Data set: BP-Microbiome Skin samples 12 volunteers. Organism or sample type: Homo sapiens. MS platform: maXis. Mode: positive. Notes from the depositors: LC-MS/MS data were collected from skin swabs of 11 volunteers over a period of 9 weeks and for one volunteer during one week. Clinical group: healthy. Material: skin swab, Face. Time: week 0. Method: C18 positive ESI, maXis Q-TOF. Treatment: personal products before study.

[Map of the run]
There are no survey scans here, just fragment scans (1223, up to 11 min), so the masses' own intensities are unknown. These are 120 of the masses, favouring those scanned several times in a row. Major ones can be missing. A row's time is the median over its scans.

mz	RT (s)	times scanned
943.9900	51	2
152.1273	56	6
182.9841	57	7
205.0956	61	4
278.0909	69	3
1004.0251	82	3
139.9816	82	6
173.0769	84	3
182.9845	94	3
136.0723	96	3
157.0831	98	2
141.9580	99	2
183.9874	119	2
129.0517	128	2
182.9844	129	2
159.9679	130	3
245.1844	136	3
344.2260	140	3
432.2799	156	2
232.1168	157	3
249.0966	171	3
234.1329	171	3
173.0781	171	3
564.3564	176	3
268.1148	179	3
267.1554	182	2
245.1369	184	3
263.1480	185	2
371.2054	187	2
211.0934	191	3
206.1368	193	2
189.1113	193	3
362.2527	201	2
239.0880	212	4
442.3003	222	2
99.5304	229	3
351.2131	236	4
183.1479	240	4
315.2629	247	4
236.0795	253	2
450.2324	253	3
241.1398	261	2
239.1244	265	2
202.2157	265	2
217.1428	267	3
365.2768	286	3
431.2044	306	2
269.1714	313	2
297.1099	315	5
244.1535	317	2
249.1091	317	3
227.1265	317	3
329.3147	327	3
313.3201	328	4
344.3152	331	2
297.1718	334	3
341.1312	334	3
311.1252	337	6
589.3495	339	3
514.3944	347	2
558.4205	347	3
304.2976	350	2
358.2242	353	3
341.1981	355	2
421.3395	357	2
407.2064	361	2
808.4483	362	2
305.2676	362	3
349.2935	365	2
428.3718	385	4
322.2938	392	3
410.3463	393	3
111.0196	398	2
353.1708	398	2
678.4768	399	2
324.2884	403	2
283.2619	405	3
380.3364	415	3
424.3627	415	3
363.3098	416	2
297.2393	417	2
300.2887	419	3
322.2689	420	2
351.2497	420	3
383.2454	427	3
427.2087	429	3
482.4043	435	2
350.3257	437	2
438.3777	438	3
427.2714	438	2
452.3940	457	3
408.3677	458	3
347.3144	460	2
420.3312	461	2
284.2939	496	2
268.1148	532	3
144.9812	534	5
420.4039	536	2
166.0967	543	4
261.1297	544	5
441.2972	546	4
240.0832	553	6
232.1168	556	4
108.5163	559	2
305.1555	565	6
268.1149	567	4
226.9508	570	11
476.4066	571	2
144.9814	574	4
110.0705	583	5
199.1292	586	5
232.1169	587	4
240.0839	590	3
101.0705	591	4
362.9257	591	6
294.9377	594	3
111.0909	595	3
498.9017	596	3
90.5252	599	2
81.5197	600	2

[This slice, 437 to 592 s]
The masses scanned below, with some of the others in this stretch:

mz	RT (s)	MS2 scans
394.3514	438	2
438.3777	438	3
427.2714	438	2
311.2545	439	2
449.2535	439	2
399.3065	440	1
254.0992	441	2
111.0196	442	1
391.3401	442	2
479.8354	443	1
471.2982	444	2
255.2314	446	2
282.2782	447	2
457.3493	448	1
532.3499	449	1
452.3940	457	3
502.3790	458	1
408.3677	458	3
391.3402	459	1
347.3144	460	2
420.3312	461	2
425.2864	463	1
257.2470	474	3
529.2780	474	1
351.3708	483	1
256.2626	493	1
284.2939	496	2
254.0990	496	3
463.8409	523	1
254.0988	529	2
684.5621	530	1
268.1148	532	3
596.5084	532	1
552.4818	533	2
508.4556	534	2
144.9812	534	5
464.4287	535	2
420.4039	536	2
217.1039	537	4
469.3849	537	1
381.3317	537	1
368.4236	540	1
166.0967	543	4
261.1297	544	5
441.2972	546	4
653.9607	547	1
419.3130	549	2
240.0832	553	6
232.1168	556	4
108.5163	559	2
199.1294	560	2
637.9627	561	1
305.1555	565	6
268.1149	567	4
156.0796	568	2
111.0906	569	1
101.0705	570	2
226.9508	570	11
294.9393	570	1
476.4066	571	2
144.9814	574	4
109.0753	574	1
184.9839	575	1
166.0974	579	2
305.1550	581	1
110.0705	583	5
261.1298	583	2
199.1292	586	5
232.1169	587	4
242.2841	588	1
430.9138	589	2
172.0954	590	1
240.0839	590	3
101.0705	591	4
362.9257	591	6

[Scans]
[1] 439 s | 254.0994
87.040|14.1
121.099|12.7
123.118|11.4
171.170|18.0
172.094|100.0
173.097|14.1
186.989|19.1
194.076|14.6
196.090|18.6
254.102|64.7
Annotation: No formula scored well. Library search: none.

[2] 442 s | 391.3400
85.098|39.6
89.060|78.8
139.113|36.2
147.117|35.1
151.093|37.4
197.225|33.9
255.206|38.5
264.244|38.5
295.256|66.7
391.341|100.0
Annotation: Small ions: 147.117 C11H15+, 139.113 C9H15O+, 89.060 C4H9O2+. No formula scored well. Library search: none.

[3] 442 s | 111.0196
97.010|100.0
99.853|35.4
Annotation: Best ion formula, uncertain: C2H8O3P+. A better scan would help confirm this.

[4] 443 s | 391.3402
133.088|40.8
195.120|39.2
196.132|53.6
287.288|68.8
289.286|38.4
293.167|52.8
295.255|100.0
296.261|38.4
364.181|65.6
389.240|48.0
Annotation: Best ion formula, uncertain: C22H47O5+. A better scan would help confirm this. Some main peaks are unassigned, so the spectrum may be mixed.

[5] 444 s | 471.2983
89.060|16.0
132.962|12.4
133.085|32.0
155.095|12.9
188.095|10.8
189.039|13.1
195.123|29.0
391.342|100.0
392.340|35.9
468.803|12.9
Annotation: Precursor loses SO3 to 391.342. Small ions: 89.060 C4H9O2+. No formula scored well. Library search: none.

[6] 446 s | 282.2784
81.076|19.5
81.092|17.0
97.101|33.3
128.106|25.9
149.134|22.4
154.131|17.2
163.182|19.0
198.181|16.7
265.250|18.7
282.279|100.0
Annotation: Precursor loses NH3 to 265.250. Assigned product ions: 265.250 C18H33O+, 128.106 C7H14NO+, 97.101 C7H13+. Best ion formula, uncertain: C18H36NO+. Some main peaks are unassigned, so the spectrum may be mixed.

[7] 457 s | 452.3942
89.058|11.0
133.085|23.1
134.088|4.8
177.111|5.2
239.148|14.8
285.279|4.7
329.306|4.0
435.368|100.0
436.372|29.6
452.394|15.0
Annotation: Precursor loses NH3 to 435.368. [M+NH4]+ of C24H50O6; a weak lead is CCCCCCCCCCCCCCOCCOCCOCCOCCOCCO or something close to it. Confidence 0.65.

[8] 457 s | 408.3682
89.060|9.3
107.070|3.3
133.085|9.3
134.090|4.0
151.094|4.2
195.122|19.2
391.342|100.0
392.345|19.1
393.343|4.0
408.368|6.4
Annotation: Precursor loses NH3 to 391.342. Fragment formulas: 391.342 C22H47O5+, 195.122 C8H19O5+. [M+NH4]+ of C22H46O5; a weak lead is 2-[2-[2-(2-tetradecoxyethoxy)ethoxy]ethoxy]ethanol, CCCCCCCCCCCCCCOCCOCCOCCOCCO or something close to it. Confidence 0.60. Likely class: Organooxygen compounds.

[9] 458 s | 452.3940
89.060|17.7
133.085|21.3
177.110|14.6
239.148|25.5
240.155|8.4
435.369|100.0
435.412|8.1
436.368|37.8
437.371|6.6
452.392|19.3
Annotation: Precursor loses NH3 to 435.369. Likely formula C24H50O6 ([M+NH4]+, ion C24H54NO6+). Confidence 0.93. Likely class: Organooxygen compounds. A better scan would help confirm this.
Ranked candidates for C24H50O6 [M+NH4]+: CCCCCCCCCCCCCCOCCOCCOCCOCCOCCO (47%); something else (53%)

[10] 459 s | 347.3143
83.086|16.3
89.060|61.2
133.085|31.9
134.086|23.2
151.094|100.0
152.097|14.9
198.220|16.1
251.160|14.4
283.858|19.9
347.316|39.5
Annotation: Composition C20H43O4+; not identified further. A better scan would help confirm this.

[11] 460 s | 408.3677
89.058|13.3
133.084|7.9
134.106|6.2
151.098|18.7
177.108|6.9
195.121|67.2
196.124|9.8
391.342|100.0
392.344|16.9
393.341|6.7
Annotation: Precursor loses NH3 to 391.342. [M+NH4]+ of C22H46O5; a weak lead is 2-[2-[2-(2-tetradecoxyethoxy)ethoxy]ethoxy]ethanol, CCCCCCCCCCCCCCOCCOCCOCCOCCO or something close to it. Confidence 0.59. Likely class: Organooxygen compounds.

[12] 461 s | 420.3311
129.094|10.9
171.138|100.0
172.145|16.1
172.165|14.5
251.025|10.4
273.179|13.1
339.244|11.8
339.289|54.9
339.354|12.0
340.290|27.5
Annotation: [M+NH4]+ of C22H42O6; best candidate, uncertain: Triethylene glycol bis(2-ethylhexanoate), CCCCC(CC)C(=O)OCCOCCOCCOC(=O)C(CC)CCCC. A better scan would help confirm this. Confidence 0.53.
Ranked candidates for C22H42O6 [M+NH4]+: Triethylene glycol bis(2-ethylhexanoate), CCCCC(CC)C(=O)OCCOCCOCCOC(=O)C(CC)CCCC (53%); 2-[2-(2-octanoyloxyethoxy)ethoxy]ethyl octanoate, CCCCCCCC(=O)OCCOCCOCCOC(=O)CCCCCCC (10%); something else (37%)

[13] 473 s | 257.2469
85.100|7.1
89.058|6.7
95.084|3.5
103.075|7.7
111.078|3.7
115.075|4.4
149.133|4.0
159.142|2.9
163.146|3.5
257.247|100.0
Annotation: Fragment formulas: 115.075 C6H11O2+, 103.075 C5H11O2+, 85.100 C6H13+. Composition C16H33O2+; not identified further. Confidence 0.99. Likely class: Fatty Acyls.
Ranked candidates for C16H32O2 [M+H]+: Methyl pentadecanoate, CCCCCCCCCCCCCCC(=O)OC (10%); Palmitic acid, CCCCCCCCCCCCCCCC(=O)O (4%); something else (86%)

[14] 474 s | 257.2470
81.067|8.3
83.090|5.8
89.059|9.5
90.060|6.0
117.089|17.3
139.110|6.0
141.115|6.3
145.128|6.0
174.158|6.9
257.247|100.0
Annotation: Assigned ions: 139.110 C9H15O+, 117.089 C6H13O2+. Composition C16H33O2+; not identified further.

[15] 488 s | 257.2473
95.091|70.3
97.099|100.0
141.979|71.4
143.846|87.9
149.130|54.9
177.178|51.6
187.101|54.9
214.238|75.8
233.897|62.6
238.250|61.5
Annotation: Best ion formula, uncertain: C16H33O2+.

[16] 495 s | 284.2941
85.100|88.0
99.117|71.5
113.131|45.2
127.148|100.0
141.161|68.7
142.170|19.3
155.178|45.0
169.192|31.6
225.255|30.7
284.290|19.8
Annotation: Composition C18H38NO+; not identified further. Confidence 0.99.

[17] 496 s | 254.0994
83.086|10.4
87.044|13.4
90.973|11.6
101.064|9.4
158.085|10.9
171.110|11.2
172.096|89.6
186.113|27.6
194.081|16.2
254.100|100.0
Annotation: [M+Na]+ of C10H17NO5; best candidate, uncertain: 2-[acetyl(2-acetyloxyethyl)amino]ethyl acetate, CC(=O)OCCN(CCOC(C)=O)C(C)=O. Confidence 0.55. Likely class: Carboxylic acids and derivatives. A better scan would help confirm this.
Ranked candidates for C10H17NO5 [M+Na]+: 2-[acetyl(2-acetyloxyethyl)amino]ethyl acetate, CC(=O)OCCN(CCOC(C)=O)C(C)=O (55%); something else (45%)

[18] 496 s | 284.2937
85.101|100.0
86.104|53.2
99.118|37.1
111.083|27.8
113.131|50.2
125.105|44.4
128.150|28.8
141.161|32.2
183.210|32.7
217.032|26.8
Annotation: Best ion formula, uncertain: C18H38NO+. Some main peaks are unassigned, so the spectrum may be mixed.

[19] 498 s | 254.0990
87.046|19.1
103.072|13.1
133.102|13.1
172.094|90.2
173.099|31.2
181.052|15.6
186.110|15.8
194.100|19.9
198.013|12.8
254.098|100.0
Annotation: Assigned product ions: 194.100 C7H16NO5+, 172.094 C6H15NNaO3+, 133.102 C10H13+. Best ion formula, uncertain: C10H17NNaO5+. Confidence 0.53.
Ranked candidates for C10H17NO5 [M+Na]+: 2-[acetyl(2-acetyloxyethyl)amino]ethyl acetate, CC(=O)OCCN(CCOC(C)=O)C(C)=O (46%); something else (54%)

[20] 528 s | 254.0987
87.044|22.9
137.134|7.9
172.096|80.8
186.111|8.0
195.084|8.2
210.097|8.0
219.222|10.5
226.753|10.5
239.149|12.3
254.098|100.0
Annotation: [M+Na]+ of C10H17NO5; best candidate, uncertain: 2-[acetyl(2-acetyloxyethyl)amino]ethyl acetate, CC(=O)OCCN(CCOC(C)=O)C(C)=O. A better scan would help confirm this. Confidence 0.51.
Ranked candidates for C10H17NO5 [M+Na]+: 2-[acetyl(2-acetyloxyethyl)amino]ethyl acetate, CC(=O)OCCN(CCOC(C)=O)C(C)=O (51%); something else (49%)

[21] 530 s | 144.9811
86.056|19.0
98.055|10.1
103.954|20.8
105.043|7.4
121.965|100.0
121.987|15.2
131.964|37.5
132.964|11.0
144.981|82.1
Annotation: Likely iron adduct ion: FeC3H7NO2+. Confidence 0.95.

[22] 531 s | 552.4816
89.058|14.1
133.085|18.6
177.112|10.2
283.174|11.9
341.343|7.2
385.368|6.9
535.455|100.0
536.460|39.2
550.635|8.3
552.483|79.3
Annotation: Likely formula C30H62O7 ([M+NH4]+, ion C30H66NO7+). Confidence 0.93. Likely class: Organooxygen compounds.
Ranked candidates for C30H62O7 [M+NH4]+: CCCCCCCCCCCCCCCCCCOCCOCCOCCOCCOCCOCCO (49%); something else (51%)

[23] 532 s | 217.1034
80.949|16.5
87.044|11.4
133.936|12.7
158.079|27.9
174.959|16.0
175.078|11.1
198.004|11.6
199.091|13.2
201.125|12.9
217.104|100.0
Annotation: Reads as inorganic or metal-containing ion. A better scan would help confirm this. Confidence 0.75.

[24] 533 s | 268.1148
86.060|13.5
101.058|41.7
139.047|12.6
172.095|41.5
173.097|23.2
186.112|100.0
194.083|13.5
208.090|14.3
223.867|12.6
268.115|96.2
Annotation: Likely formula C11H19NO5 ([M+Na]+, ion C11H19NNaO5+). Confidence 0.90. Likely class: Carboxylic acids and derivatives. A better scan would help confirm this.
Ranked candidates for C11H19NO5 [M+Na]+: CCC(=O)OCCN(CCOC(C)=O)C(C)=O (in silico) (10%); 2-[formyl(2-propanoyloxyethyl)amino]ethyl propanoate, CCC(=O)OCCN(C=O)CCOC(=O)CC (8%); something else (82%)

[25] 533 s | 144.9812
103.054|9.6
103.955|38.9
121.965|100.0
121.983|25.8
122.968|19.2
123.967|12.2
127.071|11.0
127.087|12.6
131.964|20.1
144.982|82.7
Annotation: Reads as inorganic or metal-containing ion. A better scan would help confirm this. Confidence 0.78.

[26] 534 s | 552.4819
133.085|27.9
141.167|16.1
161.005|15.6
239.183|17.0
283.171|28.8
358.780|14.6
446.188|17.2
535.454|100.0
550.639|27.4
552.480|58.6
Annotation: Precursor loses NH3 to 535.454. Best ion formula, uncertain: C30H66NO7+. A better scan would help confirm this.

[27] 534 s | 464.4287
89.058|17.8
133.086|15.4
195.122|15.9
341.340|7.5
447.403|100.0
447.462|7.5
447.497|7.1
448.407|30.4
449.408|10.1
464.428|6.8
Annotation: Precursor loses NH3 to 447.403. Likely formula C26H54O5 ([M+NH4]+, ion C26H58NO5+). A better scan would help confirm this. Confidence 0.70.
Ranked candidates for C26H54O5 [M+NH4]+: 2-[2-[2-(2-octadecoxyethoxy)ethoxy]ethoxy]ethanol, CCCCCCCCCCCCCCCCCCOCCOCCOCCOCCO (24%); something else (76%)

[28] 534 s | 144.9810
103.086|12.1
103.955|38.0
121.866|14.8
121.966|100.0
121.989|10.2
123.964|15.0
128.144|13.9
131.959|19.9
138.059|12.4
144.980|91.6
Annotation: Reads as inorganic or metal-containing ion. Confidence 0.80.

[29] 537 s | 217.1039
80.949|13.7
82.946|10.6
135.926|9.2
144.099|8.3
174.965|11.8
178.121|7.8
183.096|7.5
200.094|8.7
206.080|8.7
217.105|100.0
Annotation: Reads as inorganic or metal-containing ion. A better scan would help confirm this. Confidence 0.77.

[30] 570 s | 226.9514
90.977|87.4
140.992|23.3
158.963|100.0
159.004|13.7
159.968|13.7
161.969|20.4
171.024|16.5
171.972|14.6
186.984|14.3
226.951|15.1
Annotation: Reads as salt cluster ion. A better scan would help confirm this. Confidence 0.95.

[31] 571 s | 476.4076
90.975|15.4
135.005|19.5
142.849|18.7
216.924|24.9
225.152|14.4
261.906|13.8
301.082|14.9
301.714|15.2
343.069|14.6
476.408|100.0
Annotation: Best ion formula, uncertain: C28H55NNaO3+. Another ion of the same compound would help confirm this. Some main peaks are unassigned, so the spectrum may be mixed.

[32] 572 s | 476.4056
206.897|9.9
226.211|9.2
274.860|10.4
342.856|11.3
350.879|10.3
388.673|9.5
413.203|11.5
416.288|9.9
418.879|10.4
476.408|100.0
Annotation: Best ion formula, uncertain: C28H55NNaO3+. Another ion of the same compound would help confirm this.

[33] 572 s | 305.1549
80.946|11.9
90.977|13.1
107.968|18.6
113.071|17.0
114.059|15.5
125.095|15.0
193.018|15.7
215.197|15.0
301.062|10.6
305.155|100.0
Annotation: Small ions: 113.071 C5H9N2O+. No formula scored well. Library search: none.

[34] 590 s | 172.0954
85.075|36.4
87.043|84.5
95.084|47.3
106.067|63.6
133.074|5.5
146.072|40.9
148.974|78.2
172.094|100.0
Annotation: Small ions: 87.043 C4H7O2+. No formula scored well. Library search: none.

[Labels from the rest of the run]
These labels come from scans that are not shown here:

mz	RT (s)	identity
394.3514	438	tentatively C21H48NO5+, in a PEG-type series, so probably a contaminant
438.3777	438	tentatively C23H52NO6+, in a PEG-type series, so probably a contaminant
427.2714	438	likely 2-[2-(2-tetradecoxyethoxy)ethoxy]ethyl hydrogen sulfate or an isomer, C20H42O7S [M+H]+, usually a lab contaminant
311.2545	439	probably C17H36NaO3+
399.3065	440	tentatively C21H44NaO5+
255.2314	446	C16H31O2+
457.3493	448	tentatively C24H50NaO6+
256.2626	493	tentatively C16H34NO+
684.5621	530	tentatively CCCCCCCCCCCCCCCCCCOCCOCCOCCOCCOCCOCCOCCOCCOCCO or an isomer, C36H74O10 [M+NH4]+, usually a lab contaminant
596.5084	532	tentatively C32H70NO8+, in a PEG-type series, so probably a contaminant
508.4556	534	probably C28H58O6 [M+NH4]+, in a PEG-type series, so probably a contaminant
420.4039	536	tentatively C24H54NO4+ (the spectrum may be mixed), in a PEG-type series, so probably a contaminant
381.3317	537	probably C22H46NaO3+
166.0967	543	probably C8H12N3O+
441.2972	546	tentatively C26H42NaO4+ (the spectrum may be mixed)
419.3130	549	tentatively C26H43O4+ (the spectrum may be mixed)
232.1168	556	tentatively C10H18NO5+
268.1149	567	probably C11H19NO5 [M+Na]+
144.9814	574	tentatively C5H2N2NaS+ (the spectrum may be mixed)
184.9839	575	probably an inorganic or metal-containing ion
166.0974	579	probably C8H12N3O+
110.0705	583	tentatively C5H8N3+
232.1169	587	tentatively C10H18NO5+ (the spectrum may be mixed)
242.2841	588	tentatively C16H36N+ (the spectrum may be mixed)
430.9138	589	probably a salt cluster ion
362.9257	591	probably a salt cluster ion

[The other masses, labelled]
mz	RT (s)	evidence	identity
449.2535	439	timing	probably [M+Na]+ of the molecule that gives 427.2714 (C20H42O7S), usually a lab contaminant
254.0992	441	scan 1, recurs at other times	unknown (perhaps background, or a peak's tail)
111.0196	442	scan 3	tentatively C2H8O3P+
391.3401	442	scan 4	tentatively C22H47O5+ (the spectrum may be mixed)
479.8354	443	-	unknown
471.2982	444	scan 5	unknown
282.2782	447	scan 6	tentatively C18H36NO+ (the spectrum may be mixed)
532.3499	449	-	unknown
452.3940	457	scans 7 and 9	tentatively CCCCCCCCCCCCCCOCCOCCOCCOCCOCCO or an isomer, C24H50O6 [M+NH4]+, usually a lab contaminant
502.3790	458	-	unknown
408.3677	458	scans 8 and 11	tentatively 2-[2-[2-(2-tetradecoxyethoxy)ethoxy]ethoxy]ethanol or an isomer, C22H46O5 [M+NH4]+, usually a lab contaminant
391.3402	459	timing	probably [M+H]+ of the molecule that gives 408.3677 (C22H46O5), usually a lab contaminant
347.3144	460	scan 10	probably C20H43O4+
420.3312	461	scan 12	tentatively Triethylene glycol bis(2-ethylhexanoate), C22H42O6 [M+NH4]+, usually a lab contaminant
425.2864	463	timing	probably [M+Na]+ of the molecule that gives 420.3312 (tentatively Triethylene glycol bis(2-ethylhexanoate)), usually a lab contaminant
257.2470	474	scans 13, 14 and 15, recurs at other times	C16H33O2+ (perhaps background, or a peak's tail)
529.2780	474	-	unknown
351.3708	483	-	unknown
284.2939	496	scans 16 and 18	C18H38NO+
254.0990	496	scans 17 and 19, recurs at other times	tentatively 2-[acetyl(2-acetyloxyethyl)amino]ethyl acetate, C10H17NO5 [M+Na]+, usually a lab contaminant (perhaps background, or a peak's tail)
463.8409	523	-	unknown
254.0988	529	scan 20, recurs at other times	tentatively 2-[acetyl(2-acetyloxyethyl)amino]ethyl acetate, C10H17NO5 [M+Na]+, usually a lab contaminant (perhaps background, or a peak's tail)
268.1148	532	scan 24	probably C11H19NO5 [M+Na]+
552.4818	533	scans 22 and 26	probably C30H62O7 [M+NH4]+, in a PEG-type series, so probably a contaminant
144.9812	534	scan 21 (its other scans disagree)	probably an iron adduct ion
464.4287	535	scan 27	probably C26H54O5 [M+NH4]+, in a PEG-type series, so probably a contaminant
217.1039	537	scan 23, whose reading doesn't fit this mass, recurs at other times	unknown (perhaps background, or a peak's tail)
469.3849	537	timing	probably [M+Na]+ of the molecule that gives 464.4287 (C26H54O5), in a PEG-type series, so probably a contaminant
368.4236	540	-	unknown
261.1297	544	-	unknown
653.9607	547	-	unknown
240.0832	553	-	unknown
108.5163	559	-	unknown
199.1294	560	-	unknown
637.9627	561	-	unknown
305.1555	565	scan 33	unknown
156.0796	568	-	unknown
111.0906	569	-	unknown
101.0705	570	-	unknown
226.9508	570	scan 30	probably a salt cluster ion
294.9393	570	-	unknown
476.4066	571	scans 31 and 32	tentatively C28H55NNaO3+ (the spectrum may be mixed)
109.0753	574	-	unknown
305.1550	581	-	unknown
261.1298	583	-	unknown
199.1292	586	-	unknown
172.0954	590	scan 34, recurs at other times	unknown (perhaps background, or a peak's tail)
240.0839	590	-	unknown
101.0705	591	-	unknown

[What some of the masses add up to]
- At 438 s, 2 masses probably come from one molecule, likely 2-[2-(2-tetradecoxyethoxy)ethoxy]ethyl hydrogen sulfate or an isomer (C20H42O7S), usually a lab contaminant: 427.2714 [M+H]+ and 449.2535 [M+Na]+.
- At 458 s, 2 masses probably come from one molecule, tentatively 2-[2-[2-(2-tetradecoxyethoxy)ethoxy]ethoxy]ethanol or an isomer (C22H46O5), usually a lab contaminant: 408.3677 [M+NH4]+ and 391.3402 [M+H]+.
- At 461 s, 2 masses probably come from one molecule, tentatively Triethylene glycol bis(2-ethylhexanoate) (C22H42O6), usually a lab contaminant: 420.3312 [M+NH4]+ and 425.2864 [M+Na]+.
- At 535 s, 2 masses probably come from one molecule, C26H54O5, in a PEG-type series, so probably a contaminant: 464.4287 [M+NH4]+ and 469.3849 [M+Na]+.